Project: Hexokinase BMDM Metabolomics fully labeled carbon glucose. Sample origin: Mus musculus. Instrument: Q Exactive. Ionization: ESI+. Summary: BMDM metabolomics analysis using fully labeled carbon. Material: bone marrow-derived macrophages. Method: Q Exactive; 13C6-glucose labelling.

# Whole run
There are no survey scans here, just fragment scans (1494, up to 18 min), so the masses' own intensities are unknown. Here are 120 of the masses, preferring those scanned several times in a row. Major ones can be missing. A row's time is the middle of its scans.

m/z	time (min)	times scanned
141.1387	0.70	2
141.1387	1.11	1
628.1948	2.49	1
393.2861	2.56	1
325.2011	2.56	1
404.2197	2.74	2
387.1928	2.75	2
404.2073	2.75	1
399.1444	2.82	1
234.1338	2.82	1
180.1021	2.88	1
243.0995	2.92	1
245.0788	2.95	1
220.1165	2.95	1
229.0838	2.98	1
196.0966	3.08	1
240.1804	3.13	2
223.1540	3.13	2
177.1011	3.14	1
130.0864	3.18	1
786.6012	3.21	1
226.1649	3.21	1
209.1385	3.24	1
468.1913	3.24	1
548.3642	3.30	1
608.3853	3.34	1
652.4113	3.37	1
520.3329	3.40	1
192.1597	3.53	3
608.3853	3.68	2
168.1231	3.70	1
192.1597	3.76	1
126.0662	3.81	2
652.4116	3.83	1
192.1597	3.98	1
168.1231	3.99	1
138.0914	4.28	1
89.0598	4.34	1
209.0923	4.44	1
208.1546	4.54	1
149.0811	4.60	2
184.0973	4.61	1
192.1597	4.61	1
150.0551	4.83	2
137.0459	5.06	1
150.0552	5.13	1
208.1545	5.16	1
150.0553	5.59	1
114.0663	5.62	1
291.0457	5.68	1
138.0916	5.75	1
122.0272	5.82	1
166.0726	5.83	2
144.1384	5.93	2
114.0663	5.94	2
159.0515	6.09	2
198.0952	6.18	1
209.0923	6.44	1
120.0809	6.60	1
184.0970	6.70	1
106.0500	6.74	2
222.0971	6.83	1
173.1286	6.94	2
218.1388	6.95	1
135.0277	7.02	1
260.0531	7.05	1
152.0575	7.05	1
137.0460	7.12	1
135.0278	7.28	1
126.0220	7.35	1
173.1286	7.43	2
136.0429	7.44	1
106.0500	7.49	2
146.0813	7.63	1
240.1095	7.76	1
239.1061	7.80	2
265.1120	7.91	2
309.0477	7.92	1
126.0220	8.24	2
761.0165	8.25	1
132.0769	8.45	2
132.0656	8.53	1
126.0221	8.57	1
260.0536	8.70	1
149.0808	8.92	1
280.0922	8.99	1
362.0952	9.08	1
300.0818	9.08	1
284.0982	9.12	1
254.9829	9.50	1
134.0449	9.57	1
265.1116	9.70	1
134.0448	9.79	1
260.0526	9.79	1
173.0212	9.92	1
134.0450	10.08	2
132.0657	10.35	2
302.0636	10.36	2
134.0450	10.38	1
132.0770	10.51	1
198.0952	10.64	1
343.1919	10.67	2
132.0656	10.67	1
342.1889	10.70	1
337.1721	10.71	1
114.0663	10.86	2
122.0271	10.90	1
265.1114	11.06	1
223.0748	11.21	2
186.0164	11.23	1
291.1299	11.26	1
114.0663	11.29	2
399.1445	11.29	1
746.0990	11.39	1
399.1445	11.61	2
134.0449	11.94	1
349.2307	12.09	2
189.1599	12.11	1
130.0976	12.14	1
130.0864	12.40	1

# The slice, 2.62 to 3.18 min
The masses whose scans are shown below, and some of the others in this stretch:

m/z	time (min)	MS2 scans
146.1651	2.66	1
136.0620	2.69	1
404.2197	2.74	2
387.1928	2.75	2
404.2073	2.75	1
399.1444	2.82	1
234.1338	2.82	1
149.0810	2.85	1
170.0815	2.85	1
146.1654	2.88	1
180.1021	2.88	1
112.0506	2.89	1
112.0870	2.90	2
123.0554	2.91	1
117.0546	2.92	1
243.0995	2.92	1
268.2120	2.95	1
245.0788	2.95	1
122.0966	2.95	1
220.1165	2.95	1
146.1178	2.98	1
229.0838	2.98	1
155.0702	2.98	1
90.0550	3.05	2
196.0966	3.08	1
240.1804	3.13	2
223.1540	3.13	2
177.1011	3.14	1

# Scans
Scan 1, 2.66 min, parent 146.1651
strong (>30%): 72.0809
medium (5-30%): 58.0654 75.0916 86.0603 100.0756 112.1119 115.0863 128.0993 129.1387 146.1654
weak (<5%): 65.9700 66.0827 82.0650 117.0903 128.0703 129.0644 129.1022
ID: [M+H]+ of C7H19N3: spermidine, NCCCCNCCCN, or an isomer much like it. Class: Organonitrogen compounds.
Candidates for C7H19N3 [M+H]+, with the chance of each:
spermidine, NCCCCNCCCN (0.46)
not listed (0.54)
Annotated peaks:
m/z 146.1654 C7H20N3+ (precursor)
m/z 129.1387 C7H17N2+ (loss of NH3)
m/z 75.0916 C3H11N2+ (loss of C4H9N)
m/z 72.0809 C4H10N+ (loss of C3H10N2)
m/z 58.0654 C3H8N+ (loss of C4H12N2)

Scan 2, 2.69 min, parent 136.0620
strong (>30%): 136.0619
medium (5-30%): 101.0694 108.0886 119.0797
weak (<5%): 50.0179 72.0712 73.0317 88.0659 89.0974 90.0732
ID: Ion formula probably C5H6N5+.

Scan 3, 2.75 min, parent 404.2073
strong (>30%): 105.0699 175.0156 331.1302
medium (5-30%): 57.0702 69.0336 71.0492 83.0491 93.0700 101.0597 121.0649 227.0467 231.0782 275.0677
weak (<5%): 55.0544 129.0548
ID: Ion formula probably C22H30NO6+. Much of the strong signal is not assigned to this ion.

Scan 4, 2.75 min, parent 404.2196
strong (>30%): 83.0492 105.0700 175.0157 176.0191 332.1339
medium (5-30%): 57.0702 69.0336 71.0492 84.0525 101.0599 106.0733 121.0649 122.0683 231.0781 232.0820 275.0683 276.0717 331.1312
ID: By mass alone: 121.0649 C8H9O+, 105.0700 C8H9+, 101.0599 C5H9O2+, 83.0492 C5H7O+, 71.0492 C4H7O+, 69.0336 C4H5O+, 57.0702 C4H9+.

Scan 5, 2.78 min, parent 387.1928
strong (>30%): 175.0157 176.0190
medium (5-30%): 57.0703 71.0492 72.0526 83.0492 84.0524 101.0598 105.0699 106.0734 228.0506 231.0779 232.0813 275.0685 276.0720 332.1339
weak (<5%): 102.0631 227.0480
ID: Ion formula probably C21H27N2O5+. This scan alone may not settle the call.

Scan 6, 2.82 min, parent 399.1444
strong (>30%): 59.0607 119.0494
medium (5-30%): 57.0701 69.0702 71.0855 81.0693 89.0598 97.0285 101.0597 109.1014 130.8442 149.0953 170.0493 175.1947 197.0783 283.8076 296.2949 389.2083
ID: By mass alone: 109.1014 C8H13+, 101.0597 C5H9O2+, 97.0285 C5H5O2+, 89.0598 C4H9O2+, 71.0855 C5H11+, 69.0702 C5H9+, 59.0607 C2H7N2+, 57.0701 C4H9+. Possible markers: 89.0598 (polyethylene glycol unit). Ranked ion formulas (unconfirmed): C15H23N6O5S+, score 0.13.

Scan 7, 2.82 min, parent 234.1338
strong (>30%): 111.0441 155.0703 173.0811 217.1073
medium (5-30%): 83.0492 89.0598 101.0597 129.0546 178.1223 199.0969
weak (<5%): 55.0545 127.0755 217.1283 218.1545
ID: The ion is C10H20NO5+.
Annotated peaks:
m/z 217.1073 C10H17O5+ (loss of NH3)
m/z 199.0969 C10H15O4+ (loss of H2O + NH3)
m/z 173.0811 C8H13O4+ (loss of C2H7NO)
m/z 155.0703 C8H11O3+
m/z 129.0546 C6H9O3+ (loss of C4H11NO2)
m/z 111.0441 C6H7O2+
m/z 101.0597 C5H9O2+ (loss of C5H11NO3)
m/z 89.0598 C4H9O2+ (loss of C6H11NO3)
m/z 83.0492 C5H7O+ (loss of C5H13NO4)
m/z 55.0545 C4H7+ (loss of C6H13NO5)

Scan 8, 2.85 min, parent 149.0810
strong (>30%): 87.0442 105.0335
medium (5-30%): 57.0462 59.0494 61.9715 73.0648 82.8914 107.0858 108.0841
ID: C6H13O4+; most likely C6H12O4 as [M+H]+. No structure assigned.

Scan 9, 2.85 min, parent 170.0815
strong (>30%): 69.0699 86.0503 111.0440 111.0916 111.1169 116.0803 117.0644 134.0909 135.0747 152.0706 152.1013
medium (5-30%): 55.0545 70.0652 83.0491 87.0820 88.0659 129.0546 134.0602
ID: C8H12NO3+; most likely C8H11NO3 as [M+H]+. No structure assigned. Much of the strong signal is not assigned to this ion.

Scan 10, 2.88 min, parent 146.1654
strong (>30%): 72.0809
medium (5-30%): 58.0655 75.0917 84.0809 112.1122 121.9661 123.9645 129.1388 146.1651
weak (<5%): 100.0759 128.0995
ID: spermidine, C7H19N3, [M+H]+, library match (level 2). SMILES NCCCCNCCCN Regioisomers cannot be ruled out by MS2.
Annotated peaks:
m/z 146.1651 C7H20N3+ (precursor)
m/z 129.1388 C7H17N2+ (loss of NH3)
m/z 75.0917 C3H11N2+ (loss of C4H9N)
m/z 72.0809 C4H10N+ (*CCCCN)
m/z 58.0655 C3H8N+ (loss of C4H12N2)

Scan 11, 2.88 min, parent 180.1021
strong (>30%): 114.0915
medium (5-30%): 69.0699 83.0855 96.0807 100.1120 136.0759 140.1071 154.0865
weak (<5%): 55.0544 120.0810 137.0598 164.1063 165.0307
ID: The ion is C10H14NO2+.
Annotated peaks:
m/z 154.0865 C8H12NO2+ (loss of C2H2)
m/z 136.0759 C8H10NO+ (loss of C2H4O)
m/z 120.0810 C8H10N+ (loss of C2H4O2)
m/z 114.0915 C6H12NO+ (loss of C4H2O)
m/z 96.0807 C6H10N+ (loss of C4H4O2)
m/z 83.0855 C6H11+ (loss of C4H3NO2)
m/z 69.0699 C5H9+ (loss of C5H5NO2)

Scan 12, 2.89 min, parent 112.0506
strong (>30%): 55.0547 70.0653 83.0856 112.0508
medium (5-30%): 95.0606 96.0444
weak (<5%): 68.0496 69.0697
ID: C4H6N3O+; most likely C4H5N3O as [M+H]+. No structure assigned. Much of the strong signal is not assigned to this ion.

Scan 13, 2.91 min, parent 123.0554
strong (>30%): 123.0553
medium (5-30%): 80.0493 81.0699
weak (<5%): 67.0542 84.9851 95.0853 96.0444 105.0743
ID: [M+H]+ of C6H6N2O; best candidate, uncertain: Nicotinamide, NC(=O)c1cccnc1. This scan alone may not settle the call.
Candidates for C6H6N2O [M+H]+, with the chance of each:
Nicotinamide, NC(=O)c1cccnc1 (0.69)
Isonicotinamide, NC(=O)c1ccncc1 (0.14)
not listed (0.17)
Annotated peaks:
m/z 123.0553 C6H7N2O+ (precursor)
m/z 96.0444 C5H6NO+ (loss of HCN)
m/z 80.0493 C5H6N+ (loss of HNCO)
m/z 67.0542 C5H7+ (loss of CN2O)

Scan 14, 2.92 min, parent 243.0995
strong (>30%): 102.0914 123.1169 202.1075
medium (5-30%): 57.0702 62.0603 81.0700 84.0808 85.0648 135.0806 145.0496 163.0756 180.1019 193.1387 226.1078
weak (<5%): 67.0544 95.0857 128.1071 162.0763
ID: By mass alone: 145.0496 C6H9O4+, 135.0806 C9H11O+, 123.1169 C9H15+, 102.0914 C5H12NO+, 85.0648 C5H9O+, 84.0808 C5H10N+, 81.0700 C6H9+, 62.0603 C2H8NO+, 57.0702 C4H9+.

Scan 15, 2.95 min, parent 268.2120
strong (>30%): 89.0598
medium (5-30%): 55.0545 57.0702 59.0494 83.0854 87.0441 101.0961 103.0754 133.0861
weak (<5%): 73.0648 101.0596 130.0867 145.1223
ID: Ion formula probably C12H30NO5+. Another ion of the same compound would help confirm this.
Annotated peaks:
m/z 133.0861 C6H13O3+
m/z 103.0754 C5H11O2+
m/z 101.0961 C6H13O+
m/z 101.0596 C5H9O2+
m/z 89.0598 C4H9O2+
m/z 87.0441 C4H7O2+
m/z 83.0854 C6H11+
m/z 59.0494 C3H7O+
m/z 57.0702 C4H9+
m/z 55.0545 C4H7+

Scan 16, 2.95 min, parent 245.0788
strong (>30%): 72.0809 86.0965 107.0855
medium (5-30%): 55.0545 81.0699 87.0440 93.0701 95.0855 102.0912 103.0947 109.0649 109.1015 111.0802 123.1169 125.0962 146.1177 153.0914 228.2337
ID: By mass alone: 153.0914 C9H13O2+, 125.0962 C8H13O+, 111.0802 C7H11O+, 109.1015 C8H13+, 109.0649 C7H9O+, 107.0855 C8H11+, 102.0912 C5H12NO+, 95.0855 C7H11+, 93.0701 C7H9+, 87.0440 C4H7O2+, 86.0965 C5H12N+, 81.0699 C6H9+, 72.0809 C4H10N+, 55.0545 C4H7+. Possible markers: 86.0965 (leucine or isoleucine immonium).

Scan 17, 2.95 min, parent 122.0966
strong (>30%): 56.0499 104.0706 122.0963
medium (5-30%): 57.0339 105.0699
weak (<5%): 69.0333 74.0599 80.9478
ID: The ion is C8H12N+.

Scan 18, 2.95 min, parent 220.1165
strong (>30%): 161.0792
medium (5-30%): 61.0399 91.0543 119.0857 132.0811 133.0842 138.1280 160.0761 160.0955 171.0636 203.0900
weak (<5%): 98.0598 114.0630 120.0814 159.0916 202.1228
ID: Losses from the precursor: NH3 to 203.0900, C2H4O2 to 160.0955. By mass alone: 132.0811 C9H10N+, 119.0857 C9H11+, 91.0543 C7H7+.

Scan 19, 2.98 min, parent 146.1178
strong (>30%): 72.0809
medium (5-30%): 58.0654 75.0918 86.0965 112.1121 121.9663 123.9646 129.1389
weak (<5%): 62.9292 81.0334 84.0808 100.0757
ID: The ion is C7H16NO2+. Class: Carboxylic acids and derivatives.
Annotated peaks:
m/z 100.0757 C5H10NO+ (loss of C2H6O)
m/z 86.0965 C5H12N+ (loss of C2H4O2)
m/z 84.0808 C5H10N+ (loss of C2H6O2)
m/z 72.0809 C4H10N+ (loss of C3H6O2)
m/z 58.0654 C3H8N+ (loss of C4H8O2)

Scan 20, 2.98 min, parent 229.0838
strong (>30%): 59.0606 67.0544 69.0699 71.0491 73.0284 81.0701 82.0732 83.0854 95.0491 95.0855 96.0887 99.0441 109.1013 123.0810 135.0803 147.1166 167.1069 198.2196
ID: By mass alone: 135.0803 C9H11O+, 123.0810 C8H11O+, 109.1013 C8H13+, 99.0441 C5H7O2+, 95.0855 C7H11+, 95.0491 C6H7O+, 83.0854 C6H11+, 81.0701 C6H9+, 73.0284 C3H5O2+, 71.0491 C4H7O+, 69.0699 C5H9+, 67.0544 C5H7+, 59.0606 C2H7N2+.

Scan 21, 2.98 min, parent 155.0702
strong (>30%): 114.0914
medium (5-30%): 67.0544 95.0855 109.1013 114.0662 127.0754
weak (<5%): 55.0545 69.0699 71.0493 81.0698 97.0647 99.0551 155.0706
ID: Ion formula probably C8H11O3+. The call may need more than this one scan. Much of the strong signal is not assigned to this ion.

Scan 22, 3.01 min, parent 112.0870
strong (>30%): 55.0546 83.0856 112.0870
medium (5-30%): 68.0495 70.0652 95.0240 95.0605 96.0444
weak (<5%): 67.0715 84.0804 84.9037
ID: C5H10N3+; most likely C5H9N3 as [M+H]+. No structure assigned.

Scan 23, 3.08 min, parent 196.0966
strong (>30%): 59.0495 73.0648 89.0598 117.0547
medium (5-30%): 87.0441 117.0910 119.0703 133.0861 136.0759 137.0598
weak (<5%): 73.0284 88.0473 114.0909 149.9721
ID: [M+H]+ of C10H13NO3; best candidate, uncertain: Tyrosine methyl ester, COC(=O)C(N)Cc1ccc(O)cc1. Class: Carboxylic acids and derivatives.
Candidates for C10H13NO3 [M+H]+, with the chance of each:
Tyrosine methyl ester, COC(=O)C(N)Cc1ccc(O)cc1 (0.64)
not listed (0.36)
Annotated peaks:
m/z 137.0598 C8H9O2+ (loss of C2H5NO)
m/z 136.0759 C8H10NO+ (loss of C2H4O2)
m/z 119.0703 C5H11O3+ (loss of C5H3N)
m/z 117.0547 C5H9O3+ (loss of C5H5N)
m/z 89.0598 C4H9O2+ (loss of C6H5NO)
m/z 87.0441 C4H7O2+ (loss of C6H7NO)
m/z 73.0648 C4H9O+ (loss of C6H5NO2)
m/z 73.0284 C3H5O2+ (loss of C7H9NO)
m/z 59.0495 C3H7O+ (loss of C7H7NO2)

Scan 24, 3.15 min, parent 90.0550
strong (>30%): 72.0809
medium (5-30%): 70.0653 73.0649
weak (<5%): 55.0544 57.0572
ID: The ion is C3H8NO2+. Much of the strong signal is not assigned to this ion.

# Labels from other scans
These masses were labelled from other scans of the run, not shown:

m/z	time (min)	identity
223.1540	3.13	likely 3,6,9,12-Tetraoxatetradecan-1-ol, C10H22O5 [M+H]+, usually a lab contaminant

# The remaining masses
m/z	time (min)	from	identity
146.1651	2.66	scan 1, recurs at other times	spermidine or an isomer, C7H19N3 [M+H]+ (perhaps background, or a peak's tail)
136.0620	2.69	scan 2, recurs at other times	tentatively C5H6N5+ (perhaps background, or a peak's tail)
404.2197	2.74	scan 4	unassigned
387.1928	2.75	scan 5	tentatively C21H27N2O5+
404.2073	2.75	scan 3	tentatively C22H30NO6+ (the spectrum may be mixed)
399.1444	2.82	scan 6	unassigned
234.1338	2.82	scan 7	C10H20NO5+
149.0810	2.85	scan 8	probably C6H12O4 [M+H]+
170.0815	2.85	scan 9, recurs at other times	probably C8H11NO3 [M+H]+ (the spectrum may be mixed) (perhaps background, or a peak's tail)
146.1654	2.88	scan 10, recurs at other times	putatively spermidine, C7H19N3 [M+H]+ (perhaps background, or a peak's tail)
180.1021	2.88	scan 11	C10H14NO2+
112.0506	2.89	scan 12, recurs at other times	probably C4H5N3O [M+H]+ (the spectrum may be mixed) (perhaps background, or a peak's tail)
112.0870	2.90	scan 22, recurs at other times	probably C5H9N3 [M+H]+ (perhaps background, or a peak's tail)
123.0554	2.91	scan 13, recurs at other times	tentatively Nicotinamide, C6H6N2O [M+H]+ (perhaps background, or a peak's tail)
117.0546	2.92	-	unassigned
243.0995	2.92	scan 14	unassigned
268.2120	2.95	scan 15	tentatively C12H30NO5+
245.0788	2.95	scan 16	unassigned
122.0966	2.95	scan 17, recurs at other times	probably C8H12N+ (perhaps background, or a peak's tail)
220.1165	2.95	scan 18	unassigned
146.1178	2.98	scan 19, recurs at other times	C7H16NO2+ (perhaps background, or a peak's tail)
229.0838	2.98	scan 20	unassigned
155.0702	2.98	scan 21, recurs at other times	tentatively C8H11O3+ (the spectrum may be mixed) (perhaps background, or a peak's tail)
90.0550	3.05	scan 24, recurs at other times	probably C3H8NO2+ (the spectrum may be mixed) (perhaps background, or a peak's tail)
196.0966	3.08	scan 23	tentatively Tyrosine methyl ester, C10H13NO3 [M+H]+
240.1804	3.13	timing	probably [M+NH4]+ of the molecule that gives 223.1540 (likely 3,6,9,12-Tetraoxatetradecan-1-ol), usually a lab contaminant
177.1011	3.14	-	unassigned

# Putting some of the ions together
- At 3.13 min, 2 masses probably come from one molecule, likely 3,6,9,12-Tetraoxatetradecan-1-ol (C10H22O5), usually a lab contaminant: 223.1540 [M+H]+ and 240.1804 [M+NH4]+.